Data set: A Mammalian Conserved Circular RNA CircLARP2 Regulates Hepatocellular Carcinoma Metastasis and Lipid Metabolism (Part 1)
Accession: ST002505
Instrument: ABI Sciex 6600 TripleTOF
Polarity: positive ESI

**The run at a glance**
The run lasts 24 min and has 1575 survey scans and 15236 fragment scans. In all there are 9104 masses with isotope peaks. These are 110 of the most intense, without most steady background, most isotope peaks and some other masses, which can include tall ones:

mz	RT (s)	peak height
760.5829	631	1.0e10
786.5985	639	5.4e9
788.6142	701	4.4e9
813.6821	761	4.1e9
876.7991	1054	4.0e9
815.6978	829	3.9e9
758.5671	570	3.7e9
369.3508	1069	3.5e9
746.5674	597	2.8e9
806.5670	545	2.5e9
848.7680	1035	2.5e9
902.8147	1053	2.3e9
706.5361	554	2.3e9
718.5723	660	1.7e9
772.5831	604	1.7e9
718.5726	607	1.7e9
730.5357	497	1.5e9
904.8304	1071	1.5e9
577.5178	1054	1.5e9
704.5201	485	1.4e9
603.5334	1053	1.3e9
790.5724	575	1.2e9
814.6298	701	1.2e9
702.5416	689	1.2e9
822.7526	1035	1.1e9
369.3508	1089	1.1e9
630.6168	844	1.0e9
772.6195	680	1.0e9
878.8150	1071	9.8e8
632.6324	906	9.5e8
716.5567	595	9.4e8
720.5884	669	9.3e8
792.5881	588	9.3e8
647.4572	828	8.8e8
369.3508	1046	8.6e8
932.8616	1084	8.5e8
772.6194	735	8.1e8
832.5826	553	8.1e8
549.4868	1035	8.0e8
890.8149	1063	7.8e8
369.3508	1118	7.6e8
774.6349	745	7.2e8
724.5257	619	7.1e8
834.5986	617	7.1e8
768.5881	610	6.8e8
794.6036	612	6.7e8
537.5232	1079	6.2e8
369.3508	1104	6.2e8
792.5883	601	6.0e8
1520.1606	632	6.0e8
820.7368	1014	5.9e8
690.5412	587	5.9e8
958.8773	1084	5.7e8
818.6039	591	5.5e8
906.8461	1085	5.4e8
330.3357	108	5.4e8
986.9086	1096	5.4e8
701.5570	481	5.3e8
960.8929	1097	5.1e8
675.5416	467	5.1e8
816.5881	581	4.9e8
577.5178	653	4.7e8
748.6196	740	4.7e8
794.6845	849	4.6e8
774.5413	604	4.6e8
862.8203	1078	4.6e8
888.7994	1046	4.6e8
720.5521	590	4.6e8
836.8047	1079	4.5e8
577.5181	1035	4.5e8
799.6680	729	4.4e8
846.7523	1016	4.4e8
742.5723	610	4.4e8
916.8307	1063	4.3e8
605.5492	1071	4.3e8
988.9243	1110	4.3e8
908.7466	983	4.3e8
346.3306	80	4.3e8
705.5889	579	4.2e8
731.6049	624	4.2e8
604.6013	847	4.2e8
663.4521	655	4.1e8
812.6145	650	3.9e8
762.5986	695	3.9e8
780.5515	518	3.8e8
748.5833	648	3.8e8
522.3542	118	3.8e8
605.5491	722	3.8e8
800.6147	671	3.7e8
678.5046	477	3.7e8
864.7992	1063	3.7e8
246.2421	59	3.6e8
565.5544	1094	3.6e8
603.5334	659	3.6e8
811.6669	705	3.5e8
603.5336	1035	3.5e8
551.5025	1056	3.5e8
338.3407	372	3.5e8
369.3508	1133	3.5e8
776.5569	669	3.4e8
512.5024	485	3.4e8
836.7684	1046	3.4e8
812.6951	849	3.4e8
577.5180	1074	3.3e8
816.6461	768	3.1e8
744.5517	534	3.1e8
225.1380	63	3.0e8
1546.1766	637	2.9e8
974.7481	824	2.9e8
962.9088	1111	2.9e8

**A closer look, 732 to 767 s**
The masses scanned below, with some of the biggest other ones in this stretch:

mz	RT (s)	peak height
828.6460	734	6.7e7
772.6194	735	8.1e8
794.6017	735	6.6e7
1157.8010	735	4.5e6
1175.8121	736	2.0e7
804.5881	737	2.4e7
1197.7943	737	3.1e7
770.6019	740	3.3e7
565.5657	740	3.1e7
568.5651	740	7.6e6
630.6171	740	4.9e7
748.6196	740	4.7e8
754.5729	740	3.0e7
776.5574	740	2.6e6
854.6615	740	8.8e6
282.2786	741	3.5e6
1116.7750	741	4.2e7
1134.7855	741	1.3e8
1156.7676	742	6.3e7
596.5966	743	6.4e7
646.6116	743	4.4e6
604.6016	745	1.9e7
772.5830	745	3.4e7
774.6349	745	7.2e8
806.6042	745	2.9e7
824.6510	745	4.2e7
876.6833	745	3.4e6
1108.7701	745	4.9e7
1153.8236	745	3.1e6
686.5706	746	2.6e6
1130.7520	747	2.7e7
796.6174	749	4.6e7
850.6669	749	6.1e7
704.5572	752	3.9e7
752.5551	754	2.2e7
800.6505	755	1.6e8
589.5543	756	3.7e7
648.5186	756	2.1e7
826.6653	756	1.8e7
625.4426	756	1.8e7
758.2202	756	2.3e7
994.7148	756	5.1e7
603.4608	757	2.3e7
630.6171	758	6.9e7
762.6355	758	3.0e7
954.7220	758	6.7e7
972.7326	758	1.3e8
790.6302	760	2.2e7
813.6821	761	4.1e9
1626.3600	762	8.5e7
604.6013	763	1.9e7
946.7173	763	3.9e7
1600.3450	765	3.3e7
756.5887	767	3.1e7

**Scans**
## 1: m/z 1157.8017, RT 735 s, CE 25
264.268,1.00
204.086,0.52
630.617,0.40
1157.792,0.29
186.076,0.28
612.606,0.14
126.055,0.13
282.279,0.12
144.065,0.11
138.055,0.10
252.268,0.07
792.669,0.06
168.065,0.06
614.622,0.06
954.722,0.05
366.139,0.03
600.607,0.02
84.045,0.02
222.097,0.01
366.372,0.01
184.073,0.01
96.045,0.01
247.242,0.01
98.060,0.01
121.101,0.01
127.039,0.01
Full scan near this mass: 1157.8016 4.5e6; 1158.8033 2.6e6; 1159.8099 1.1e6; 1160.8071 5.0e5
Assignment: Composition C62H113N2O17+; not identified further. Another ion of the same compound would help confirm this. (p = 0.92).
Assigned peaks: 126.055 C6H8NO2+; 138.055 C7H8NO2+; 144.065 C6H10NO3+; 168.065 C8H10NO3+; 186.076 C8H12NO4+; 204.086 C8H14NO5+; 252.268 C17H34N+; 264.268 C18H34N+; 282.279 C18H36NO+; 1157.792 C62H113N2O17+ precursor

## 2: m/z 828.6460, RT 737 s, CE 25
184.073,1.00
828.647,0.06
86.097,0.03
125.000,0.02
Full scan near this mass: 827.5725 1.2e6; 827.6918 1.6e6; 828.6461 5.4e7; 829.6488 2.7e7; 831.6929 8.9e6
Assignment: Tentative composition C47H91NO8P+.
Assigned peaks: 184.073 C5H15NO4P+; 828.647 C47H91NO8P+ precursor

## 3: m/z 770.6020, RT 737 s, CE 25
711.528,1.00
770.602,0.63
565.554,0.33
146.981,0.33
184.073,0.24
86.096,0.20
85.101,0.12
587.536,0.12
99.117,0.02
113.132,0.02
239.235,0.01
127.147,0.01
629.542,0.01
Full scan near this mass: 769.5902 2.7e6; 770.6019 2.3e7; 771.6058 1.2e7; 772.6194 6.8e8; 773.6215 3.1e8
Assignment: Composition C42H86NNaO7P+; not identified further. (p = 0.98). Class: Glycerophospholipids. Another ion of the same compound would help confirm this.
Assigned peaks: 85.101 C6H13+; 86.096 C5H12N+; 146.981 C2H5NaO4P+; 565.554 C37H73O3+; 770.602 C42H86NNaO7P+ precursor

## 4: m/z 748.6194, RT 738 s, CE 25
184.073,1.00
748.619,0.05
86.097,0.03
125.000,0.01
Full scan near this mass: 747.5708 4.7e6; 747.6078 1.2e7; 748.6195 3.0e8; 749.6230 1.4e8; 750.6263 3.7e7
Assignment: Ion C42H87NO7P+, likely [M+H]+ of C42H86NO7P; structure open. (p = 1.00).
Assigned peaks: 184.073 C5H15NO4P+; 748.619 C42H87NO7P+ precursor

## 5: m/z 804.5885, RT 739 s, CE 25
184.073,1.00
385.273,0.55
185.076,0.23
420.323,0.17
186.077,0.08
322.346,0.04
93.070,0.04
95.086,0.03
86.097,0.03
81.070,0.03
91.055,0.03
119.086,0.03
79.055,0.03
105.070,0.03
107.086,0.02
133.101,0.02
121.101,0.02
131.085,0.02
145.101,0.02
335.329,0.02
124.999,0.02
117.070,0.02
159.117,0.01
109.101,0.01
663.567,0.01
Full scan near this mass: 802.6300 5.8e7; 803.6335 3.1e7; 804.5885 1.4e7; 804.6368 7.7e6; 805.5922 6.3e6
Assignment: Composition C47H83NO7P+; not identified further. (p = 1.00).
Assigned peaks: 184.073 C5H15NO4P+; 385.273 C18H42O6P+; 420.323 C22H47NO4P+

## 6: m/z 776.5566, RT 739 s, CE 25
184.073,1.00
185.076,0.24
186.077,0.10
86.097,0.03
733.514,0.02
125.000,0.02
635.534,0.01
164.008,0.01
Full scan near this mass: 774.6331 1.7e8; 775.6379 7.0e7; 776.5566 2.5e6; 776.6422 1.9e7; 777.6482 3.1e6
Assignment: Composition C43H80NNaO7P+; not identified further. Another ion of the same compound would help confirm this. (p = 0.96)

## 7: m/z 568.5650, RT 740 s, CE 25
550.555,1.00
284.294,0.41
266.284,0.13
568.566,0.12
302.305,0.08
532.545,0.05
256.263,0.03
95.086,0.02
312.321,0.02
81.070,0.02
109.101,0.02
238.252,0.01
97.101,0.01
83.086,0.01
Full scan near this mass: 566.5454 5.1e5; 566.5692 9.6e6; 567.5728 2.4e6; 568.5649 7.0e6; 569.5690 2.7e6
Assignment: [M+H]+ of Cer 36:0;O2, C36H73NO3; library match, given at the level the spectrum supports.
Assigned peaks: 95.086 C7H11+; 97.101 C7H13+; 109.101 C8H13+; 266.284 C18H36N+; 284.294 C18H38NO+; 532.545 C36H70NO+ loss of 2 H2O; 550.555 C36H72NO2+ loss of H2O; 568.566 C36H74NO3+ precursor

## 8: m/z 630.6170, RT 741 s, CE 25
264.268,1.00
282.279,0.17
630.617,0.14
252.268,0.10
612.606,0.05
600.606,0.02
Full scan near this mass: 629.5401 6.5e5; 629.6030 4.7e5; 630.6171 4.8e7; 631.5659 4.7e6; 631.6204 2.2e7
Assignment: Composition C42H80NO2+; not identified further. (p = 1.00). Class: Sphingolipids.
Assigned peaks: 252.268 C17H34N+; 264.268 C18H34N+; 282.279 C18H36NO+; 612.606 C42H78NO+ loss of H2O; 630.617 C42H80NO2+ precursor

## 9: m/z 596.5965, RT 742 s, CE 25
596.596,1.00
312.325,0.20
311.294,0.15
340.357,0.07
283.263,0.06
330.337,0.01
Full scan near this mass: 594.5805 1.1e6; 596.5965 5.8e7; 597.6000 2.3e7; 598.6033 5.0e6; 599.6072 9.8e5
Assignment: Composition C38H78NO3+; not identified further. (p = 1.00).
Assigned peaks: 283.263 C18H35O2+; 311.294 C20H39O2+; 312.325 C20H42NO+; 340.357 C22H46NO+; 596.596 C38H78NO3+ precursor

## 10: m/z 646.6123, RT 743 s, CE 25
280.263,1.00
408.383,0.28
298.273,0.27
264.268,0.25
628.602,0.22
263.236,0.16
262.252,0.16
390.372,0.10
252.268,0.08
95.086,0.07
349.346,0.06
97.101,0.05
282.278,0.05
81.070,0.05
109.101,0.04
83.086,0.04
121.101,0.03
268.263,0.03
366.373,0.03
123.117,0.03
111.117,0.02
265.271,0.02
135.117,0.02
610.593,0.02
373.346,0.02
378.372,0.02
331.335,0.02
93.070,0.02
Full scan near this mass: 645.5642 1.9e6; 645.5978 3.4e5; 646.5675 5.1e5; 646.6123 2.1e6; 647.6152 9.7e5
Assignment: Composition C42H80NO3+; not identified further. (p = 0.92).
Assigned peaks: 81.070 C6H9+; 83.086 C6H11+; 95.086 C7H11+; 97.101 C7H13+; 109.101 C8H13+; 262.252 C18H32N+; 263.236 C18H31O+; 264.268 C18H34N+; 280.263 C18H34NO+; 298.273 C18H36NO2+; 349.346 C24H45O+; 628.602 C42H78NO2+ loss of H2O

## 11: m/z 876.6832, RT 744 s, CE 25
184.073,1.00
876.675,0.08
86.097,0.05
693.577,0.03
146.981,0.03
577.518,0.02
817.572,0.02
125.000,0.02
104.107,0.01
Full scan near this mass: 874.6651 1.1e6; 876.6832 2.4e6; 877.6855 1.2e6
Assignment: Lipid PC O-44:6 (C52H94NO7P, [M+H]+); chains and positions are not fixed. (p = 0.97).
Assigned peaks: 86.097 C5H12N+; 184.073 C5H15NO4P+; 876.675 C52H95NO7P+ precursor

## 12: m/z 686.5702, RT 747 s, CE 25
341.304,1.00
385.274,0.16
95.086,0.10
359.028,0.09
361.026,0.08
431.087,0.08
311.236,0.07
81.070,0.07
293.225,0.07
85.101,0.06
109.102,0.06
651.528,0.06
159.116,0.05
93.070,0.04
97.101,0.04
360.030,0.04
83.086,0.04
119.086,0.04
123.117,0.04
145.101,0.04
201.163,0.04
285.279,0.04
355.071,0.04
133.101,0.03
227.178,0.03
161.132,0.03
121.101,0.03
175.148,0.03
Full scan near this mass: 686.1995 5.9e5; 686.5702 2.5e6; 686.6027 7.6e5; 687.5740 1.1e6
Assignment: [M+NH4]+ of C43H72O5. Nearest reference: DG 18:0_22:6; the fit is partial.
Assigned peaks: 93.070 C7H9+; 95.086 C7H11+; 97.101 C7H13+; 109.102 C8H13+; 119.086 C9H11+; 121.101 C9H13+; 123.117 C9H15+; 133.101 C10H13+; 145.101 C11H13+; 159.116 C12H15+; 161.132 C12H17+; 175.148 C13H19+; 285.279 C18H37O2+; 311.236 C22H31O+; 341.304 C21H41O3+; 385.274 C25H37O3+

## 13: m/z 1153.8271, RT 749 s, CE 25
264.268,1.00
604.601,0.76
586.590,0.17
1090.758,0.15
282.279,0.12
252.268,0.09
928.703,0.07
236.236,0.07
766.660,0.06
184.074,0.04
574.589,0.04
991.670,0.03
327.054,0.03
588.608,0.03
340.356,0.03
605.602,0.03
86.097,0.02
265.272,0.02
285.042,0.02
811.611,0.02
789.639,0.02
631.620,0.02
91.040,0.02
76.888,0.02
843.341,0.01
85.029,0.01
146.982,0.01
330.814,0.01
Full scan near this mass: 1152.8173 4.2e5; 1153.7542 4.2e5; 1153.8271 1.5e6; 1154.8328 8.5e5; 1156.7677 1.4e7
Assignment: Ion C60H117N2O18+, likely [M+NH4]+ of C60H113NO18; structure open. (p = 0.94).
Assigned peaks: 264.268 C18H34N+; 282.279 C18H36NO+
Structure candidates for C60H113NO18 [M+NH4]+, most likely first: CCCCCCCCCCCCCC=CC(O)C(COC1OC(CO)C(O)C(OC2OC(CO)C(O)C(O)C2O)C1OC1OC(CO)C(O)C(O)C1O)NC(=O)CCCCCCCCCCCCCCCCCCCCCCC 10%; CCCCCCCCCCCCCC=CC(O)C(COC1OC(CO)C(OC2OC(CO)C(OC3OC(CO)C(O)C(O)C3O)C(O)C2O)C(O)C1O)NC(=O)CCCCCCCCCCCCCCCCCCCCCCC 4%; CCCCCCCCCCCCCC=CC(O)C(COC1OC(CO)C(OC2OC(CO)C(OC3OC(CO)C(O)C(OCC)C3O)C(O)C2O)C(O)C1O)NC(=O)CCCCCCCCCCCCCCCCCCCCC (in silico) 3%; not listed 83%

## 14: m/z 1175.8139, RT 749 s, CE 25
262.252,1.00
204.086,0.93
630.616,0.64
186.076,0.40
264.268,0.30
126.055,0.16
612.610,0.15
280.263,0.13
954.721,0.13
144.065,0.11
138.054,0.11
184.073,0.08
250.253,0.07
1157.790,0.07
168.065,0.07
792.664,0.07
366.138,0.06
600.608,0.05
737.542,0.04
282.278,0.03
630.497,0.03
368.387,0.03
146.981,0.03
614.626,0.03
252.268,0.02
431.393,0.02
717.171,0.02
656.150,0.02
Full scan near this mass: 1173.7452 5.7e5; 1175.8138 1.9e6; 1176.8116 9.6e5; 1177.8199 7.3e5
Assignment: Tentatively GA2 d18:1/24:1, CCCCCCCCC=CCCCCCCCCCCCCCC(=O)NC(COC1OC(CO)C(OC2OC(CO)C(OC3OC(CO)C(O)C(O)C3NC(C)=O)C(O)C2O)C(O)C1O)C(O)C=CCCCCCCCCCCCCC or a related isomer (C62H114N2O18, [M+H]+). (p = 0.52).
Assigned peaks: 126.055 C6H8NO2+; 138.054 C7H8NO2+; 144.065 C6H10NO3+; 186.076 C8H12NO4+; 204.086 C8H14NO5+; 250.253 C17H32N+; 262.252 C18H32N+; 280.263 C18H34NO+
Structure candidates for C62H114N2O18 [M+H]+, most likely first: GA2 d18:1/24:1, CCCCCCCCC=CCCCCCCCCCCCCCC(=O)NC(COC1OC(CO)C(OC2OC(CO)C(OC3OC(CO)C(O)C(O)C3NC(C)=O)C(O)C2O)C(O)C1O)C(O)C=CCCCCCCCCCCCCC 10%; CCCCCCCCC=CCCCCCCCCCCCCCC(=O)NC(COC1OC(CO)C(OC2OC(CO)C(O)C(OC3OC(CO)C(O)C(O)C3NC(C)=O)C2O)C(O)C1O)C(O)C=CCCCCCCCCCCCCC 9%; not listed 81%

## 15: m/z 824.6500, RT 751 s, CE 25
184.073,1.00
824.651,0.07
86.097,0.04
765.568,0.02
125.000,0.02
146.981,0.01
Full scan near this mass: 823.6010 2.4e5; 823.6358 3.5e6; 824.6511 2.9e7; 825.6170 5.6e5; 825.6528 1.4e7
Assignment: Lipid: PC O-40:4 (C48H90NO7P, [M+H]+). Sum composition; the individual chains are not resolved.
Assigned peaks: 86.097 C5H12N+; 184.073 C5H15NO4P+; 824.651 C48H91NO7P+ precursor

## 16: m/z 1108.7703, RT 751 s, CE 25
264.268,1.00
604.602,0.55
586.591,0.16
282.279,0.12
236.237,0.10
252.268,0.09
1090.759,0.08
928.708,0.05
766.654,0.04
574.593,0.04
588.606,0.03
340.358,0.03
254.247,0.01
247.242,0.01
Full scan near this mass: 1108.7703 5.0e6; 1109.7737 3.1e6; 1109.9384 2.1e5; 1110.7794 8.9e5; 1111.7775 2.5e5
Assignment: Ion C58H110NO18+, likely [M+H]+ of C58H109NO18; structure open. (p = 0.99).
Assigned peaks: 236.237 C16H30N+; 252.268 C17H34N+; 264.268 C18H34N+; 282.279 C18H36NO+; 766.654 C46H88NO7+; 928.708 C52H98NO12+; 1090.759 C58H108NO17+ loss of H2O
Structure candidates for C58H109NO18 [M+H]+, most likely first: CCCCCCCCCCCCCC=CC(O)C(COC1OC(CO)C(OC2OC(CO)C(OC3OC(CO)C(O)C(O)C3O)C(O)C2O)C(O)C1O)NC(=O)CCCCCCCCCCCCCCCCCCCCC 29%; CCCCCCCCCCCCCC=CC(O)C(COC1OC(COC2OC(CO)C(OC3OC(CO)C(O)C(O)C3O)C(O)C2O)C(O)C(O)C1O)NC(=O)CCCCCCCCCCCCCCCCCCCCC 10%; iGb3Cer d18:1/22:0, CCCCCCCCCCCCCC=CC(O)C(COC1OC(CO)C(OC2OC(CO)C(O)C(OC3OC(CO)C(O)C(O)C3O)C2O)C(O)C1O)NC(=O)CCCCCCCCCCCCCCCCCCCCC 6%; not listed 55%

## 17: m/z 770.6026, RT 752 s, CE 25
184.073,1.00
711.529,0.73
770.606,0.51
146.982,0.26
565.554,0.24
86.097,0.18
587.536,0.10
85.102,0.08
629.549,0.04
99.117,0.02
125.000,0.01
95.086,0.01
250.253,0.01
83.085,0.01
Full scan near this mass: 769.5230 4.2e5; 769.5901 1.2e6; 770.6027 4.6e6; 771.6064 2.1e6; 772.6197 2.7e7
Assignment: This mass peaks at the same time as that of scan 4, and the two masses fit one molecule, C42H86NO7P, as [M+H]+ there and [M+Na]+ here. So this ion is probably C42H86NNaO7P+.
Assigned peaks: 85.102 C6H13+; 86.097 C5H12N+; 146.982 C2H5NaO4P+; 565.554 C37H73O3+; 587.536 C37H72NaO3+; 711.529 C39H77NaO7P+ loss of C3H9N; 770.606 C42H86NNaO7P+ precursor

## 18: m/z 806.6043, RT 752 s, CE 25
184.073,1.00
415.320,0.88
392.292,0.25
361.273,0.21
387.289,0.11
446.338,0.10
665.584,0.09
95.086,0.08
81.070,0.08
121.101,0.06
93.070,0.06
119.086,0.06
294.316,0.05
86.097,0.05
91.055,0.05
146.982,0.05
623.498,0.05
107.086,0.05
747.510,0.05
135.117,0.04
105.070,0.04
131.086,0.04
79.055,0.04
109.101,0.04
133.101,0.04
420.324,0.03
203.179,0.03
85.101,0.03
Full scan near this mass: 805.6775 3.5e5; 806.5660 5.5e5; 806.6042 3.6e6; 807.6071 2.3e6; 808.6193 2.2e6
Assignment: Tentative composition C47H85NO7P+. (p = 0.69).
Assigned peaks: 81.070 C6H9+; 86.097 C5H12N+; 91.055 C7H7+; 93.070 C7H9+; 95.086 C7H11+; 105.070 C8H9+; 107.086 C8H11+; 119.086 C9H11+; 121.101 C9H13+; 135.117 C10H15+; 184.073 C5H15NO4P+; 294.316 C20H40N+; 361.273 C23H37O3+; 387.289 C25H39O3+; 392.292 C20H43NO4P+; 415.320 C27H43O3+

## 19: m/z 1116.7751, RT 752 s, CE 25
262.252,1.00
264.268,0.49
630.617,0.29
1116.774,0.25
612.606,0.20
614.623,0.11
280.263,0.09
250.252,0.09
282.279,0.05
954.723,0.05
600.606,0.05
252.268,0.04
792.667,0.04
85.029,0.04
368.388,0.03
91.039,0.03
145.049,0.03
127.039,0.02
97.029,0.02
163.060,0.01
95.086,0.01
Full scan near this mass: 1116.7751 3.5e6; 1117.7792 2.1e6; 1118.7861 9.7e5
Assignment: Ion C60H110NO17+, likely [M+H-H2O]+ of C60H111NO18; structure open. A better scan would help confirm this. (p = 0.75).
Assigned peaks: 250.252 C17H32N+; 252.268 C17H34N+; 262.252 C18H32N+; 264.268 C18H34N+; 280.263 C18H34NO+; 282.279 C18H36NO+; 614.623 C42H80NO+; 630.617 C42H80NO2+; 1116.774 C60H110NO17+ precursor

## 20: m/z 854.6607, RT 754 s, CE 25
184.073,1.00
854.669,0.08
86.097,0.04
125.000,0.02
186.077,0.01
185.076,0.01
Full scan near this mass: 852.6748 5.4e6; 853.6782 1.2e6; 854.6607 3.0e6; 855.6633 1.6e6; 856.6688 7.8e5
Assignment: Tentative composition C49H93NO8P+. (p = 0.85).
Assigned peaks: 184.073 C5H15NO4P+; 854.669 C49H93NO8P+ precursor

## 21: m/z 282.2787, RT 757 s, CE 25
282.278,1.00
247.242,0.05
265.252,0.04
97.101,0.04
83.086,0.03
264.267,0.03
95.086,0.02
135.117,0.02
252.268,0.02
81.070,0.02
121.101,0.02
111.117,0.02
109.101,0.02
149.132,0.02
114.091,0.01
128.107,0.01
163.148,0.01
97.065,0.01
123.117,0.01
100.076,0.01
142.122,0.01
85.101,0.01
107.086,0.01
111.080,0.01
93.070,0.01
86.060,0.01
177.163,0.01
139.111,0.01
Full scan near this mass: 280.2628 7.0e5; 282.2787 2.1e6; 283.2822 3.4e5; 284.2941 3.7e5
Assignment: A weak lead: FA 18:1 amide, C18H35NO, [M+H]+. (p = 0.63).
Assigned peaks: 81.070 C6H9+; 83.086 C6H11+; 85.101 C6H13+; 86.060 C4H8NO+; 93.070 C7H9+; 95.086 C7H11+; 97.065 C6H9O+; 97.101 C7H13+; 100.076 C5H10NO+; 107.086 C8H11+; 109.101 C8H13+; 111.080 C7H11O+; 111.117 C8H15+; 114.091 C6H12NO+; 121.101 C9H13+; 123.117 C9H15+; 128.107 C7H14NO+; 135.117 C10H15+; 139.111 C9H15O+; 142.122 C8H16NO+; 149.132 C11H17+; 247.242 C18H31+ loss of H2O + NH3; 252.268 C17H34N+ loss of CH2O; 282.278 C18H36NO+ precursor

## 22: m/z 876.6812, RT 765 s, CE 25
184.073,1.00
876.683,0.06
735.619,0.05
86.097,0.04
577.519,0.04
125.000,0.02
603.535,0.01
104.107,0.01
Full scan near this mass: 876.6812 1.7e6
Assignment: Lipid: PC O-44:6 (C52H94NO7P, [M+H]+).
Assigned peaks: 86.097 C5H12N+; 184.073 C5H15NO4P+; 876.683 C52H95NO7P+ precursor

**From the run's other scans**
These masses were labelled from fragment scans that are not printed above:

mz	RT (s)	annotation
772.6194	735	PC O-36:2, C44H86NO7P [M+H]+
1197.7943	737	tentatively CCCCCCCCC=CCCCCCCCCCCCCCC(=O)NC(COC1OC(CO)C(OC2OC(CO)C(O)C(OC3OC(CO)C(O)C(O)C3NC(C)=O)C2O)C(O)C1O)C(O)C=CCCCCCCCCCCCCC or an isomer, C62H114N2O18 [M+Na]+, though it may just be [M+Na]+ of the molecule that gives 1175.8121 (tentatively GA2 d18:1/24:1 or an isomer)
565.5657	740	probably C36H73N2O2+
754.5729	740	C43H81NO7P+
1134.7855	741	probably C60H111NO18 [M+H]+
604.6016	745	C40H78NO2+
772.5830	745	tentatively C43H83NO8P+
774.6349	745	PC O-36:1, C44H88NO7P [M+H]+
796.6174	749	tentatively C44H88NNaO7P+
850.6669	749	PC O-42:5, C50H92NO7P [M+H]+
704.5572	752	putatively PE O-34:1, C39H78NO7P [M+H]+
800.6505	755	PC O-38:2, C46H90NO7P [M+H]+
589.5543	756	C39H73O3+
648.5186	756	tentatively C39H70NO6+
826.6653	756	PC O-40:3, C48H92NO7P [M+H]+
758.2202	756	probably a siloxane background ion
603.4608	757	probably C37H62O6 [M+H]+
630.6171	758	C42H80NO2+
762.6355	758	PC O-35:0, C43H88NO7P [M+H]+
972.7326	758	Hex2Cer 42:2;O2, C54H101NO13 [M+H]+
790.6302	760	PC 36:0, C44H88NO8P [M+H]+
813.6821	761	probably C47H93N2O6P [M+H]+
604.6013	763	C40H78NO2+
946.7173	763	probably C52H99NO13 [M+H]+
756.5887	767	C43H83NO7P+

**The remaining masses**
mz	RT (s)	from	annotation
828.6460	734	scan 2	tentatively C47H91NO8P+
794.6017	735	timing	probably [M+Na]+ of the molecule that gives 772.6194 (PC O-36:2)
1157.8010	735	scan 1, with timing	probably [M+H-H2O]+ of the molecule that gives 1175.8121 (tentatively GA2 d18:1/24:1 or an isomer)
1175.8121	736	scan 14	tentatively GA2 d18:1/24:1 or an isomer, C62H114N2O18 [M+H]+
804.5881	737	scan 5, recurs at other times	C47H83NO7P+ (perhaps background, or a peak's tail)
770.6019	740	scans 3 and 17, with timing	probably [M+Na]+ of the molecule that gives 748.6196 (C42H86NO7P)
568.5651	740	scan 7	putatively Cer 36:0;O2, C36H73NO3 [M+H]+
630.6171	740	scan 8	C42H80NO2+
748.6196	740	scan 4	probably C42H86NO7P [M+H]+
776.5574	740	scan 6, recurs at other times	probably C43H80NNaO7P+ (perhaps background, or a peak's tail)
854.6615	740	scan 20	tentatively C49H93NO8P+
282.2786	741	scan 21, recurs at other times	tentatively FA 18:1 amide, C18H35NO [M+H]+, usually a lab contaminant (perhaps background, or a peak's tail)
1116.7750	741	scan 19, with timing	probably [M+H-H2O]+ of the molecule that gives 1134.7855 (C60H111NO18)
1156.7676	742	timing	probably [M+Na]+ of the molecule that gives 1134.7855 (C60H111NO18)
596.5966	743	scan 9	C38H78NO3+
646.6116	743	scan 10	C42H80NO3+
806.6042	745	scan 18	tentatively C47H85NO7P+
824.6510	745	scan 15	PC O-40:4, C48H90NO7P [M+H]+
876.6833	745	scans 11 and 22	PC O-44:6, C52H94NO7P [M+H]+
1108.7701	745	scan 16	probably C58H109NO18 [M+H]+
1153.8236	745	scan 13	probably C60H113NO18 [M+NH4]+
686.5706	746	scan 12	tentatively DG 18:0_22:6 or an isomer, C43H72O5 [M+NH4]+
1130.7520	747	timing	probably [M+Na]+ of the molecule that gives 1108.7701 (C58H109NO18)
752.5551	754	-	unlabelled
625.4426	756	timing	probably [M+Na]+ of the molecule that gives 603.4608 (C37H62O6)
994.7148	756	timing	probably [M+Na]+ of the molecule that gives 972.7326 (Hex2Cer 42:2;O2)
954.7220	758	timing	probably [M+H-H2O]+ of the molecule that gives 972.7326 (Hex2Cer 42:2;O2)
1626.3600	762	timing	probably [2M+H]+ of the molecule that gives 813.6821 (C47H93N2O6P)
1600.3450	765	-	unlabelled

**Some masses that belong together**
- At 735 s, 2 masses probably come from one molecule, PC O-36:2 (C44H86NO7P): 772.6194 [M+H]+ and 794.6017 [M+Na]+.
- At 736 s, 2 masses probably come from one molecule, tentatively GA2 d18:1/24:1 or an isomer (C62H114N2O18): 1175.8121 [M+H]+ and 1157.8010 [M+H-H2O]+.
- At 740 s, 2 masses probably come from one molecule, C42H86NO7P: 748.6196 [M+H]+ and 770.6019 [M+Na]+.
- At 741 s, 3 masses probably come from one molecule, C60H111NO18: 1134.7855 [M+H]+, 1156.7676 [M+Na]+ and 1116.7750 [M+H-H2O]+.
- At 745 s, 2 masses probably come from one molecule, C58H109NO18: 1108.7701 [M+H]+ and 1130.7520 [M+Na]+.
- At 757 s, 2 masses probably come from one molecule, C37H62O6: 603.4608 [M+H]+ and 625.4426 [M+Na]+.
- At 758 s, 3 masses probably come from one molecule, Hex2Cer 42:2;O2 (C54H101NO13): 972.7326 [M+H]+, 994.7148 [M+Na]+ and 954.7220 [M+H-H2O]+.
- At 761 s, 2 masses probably come from one molecule, C47H93N2O6P: 813.6821 [M+H]+ and 1626.3600 [2M+H]+.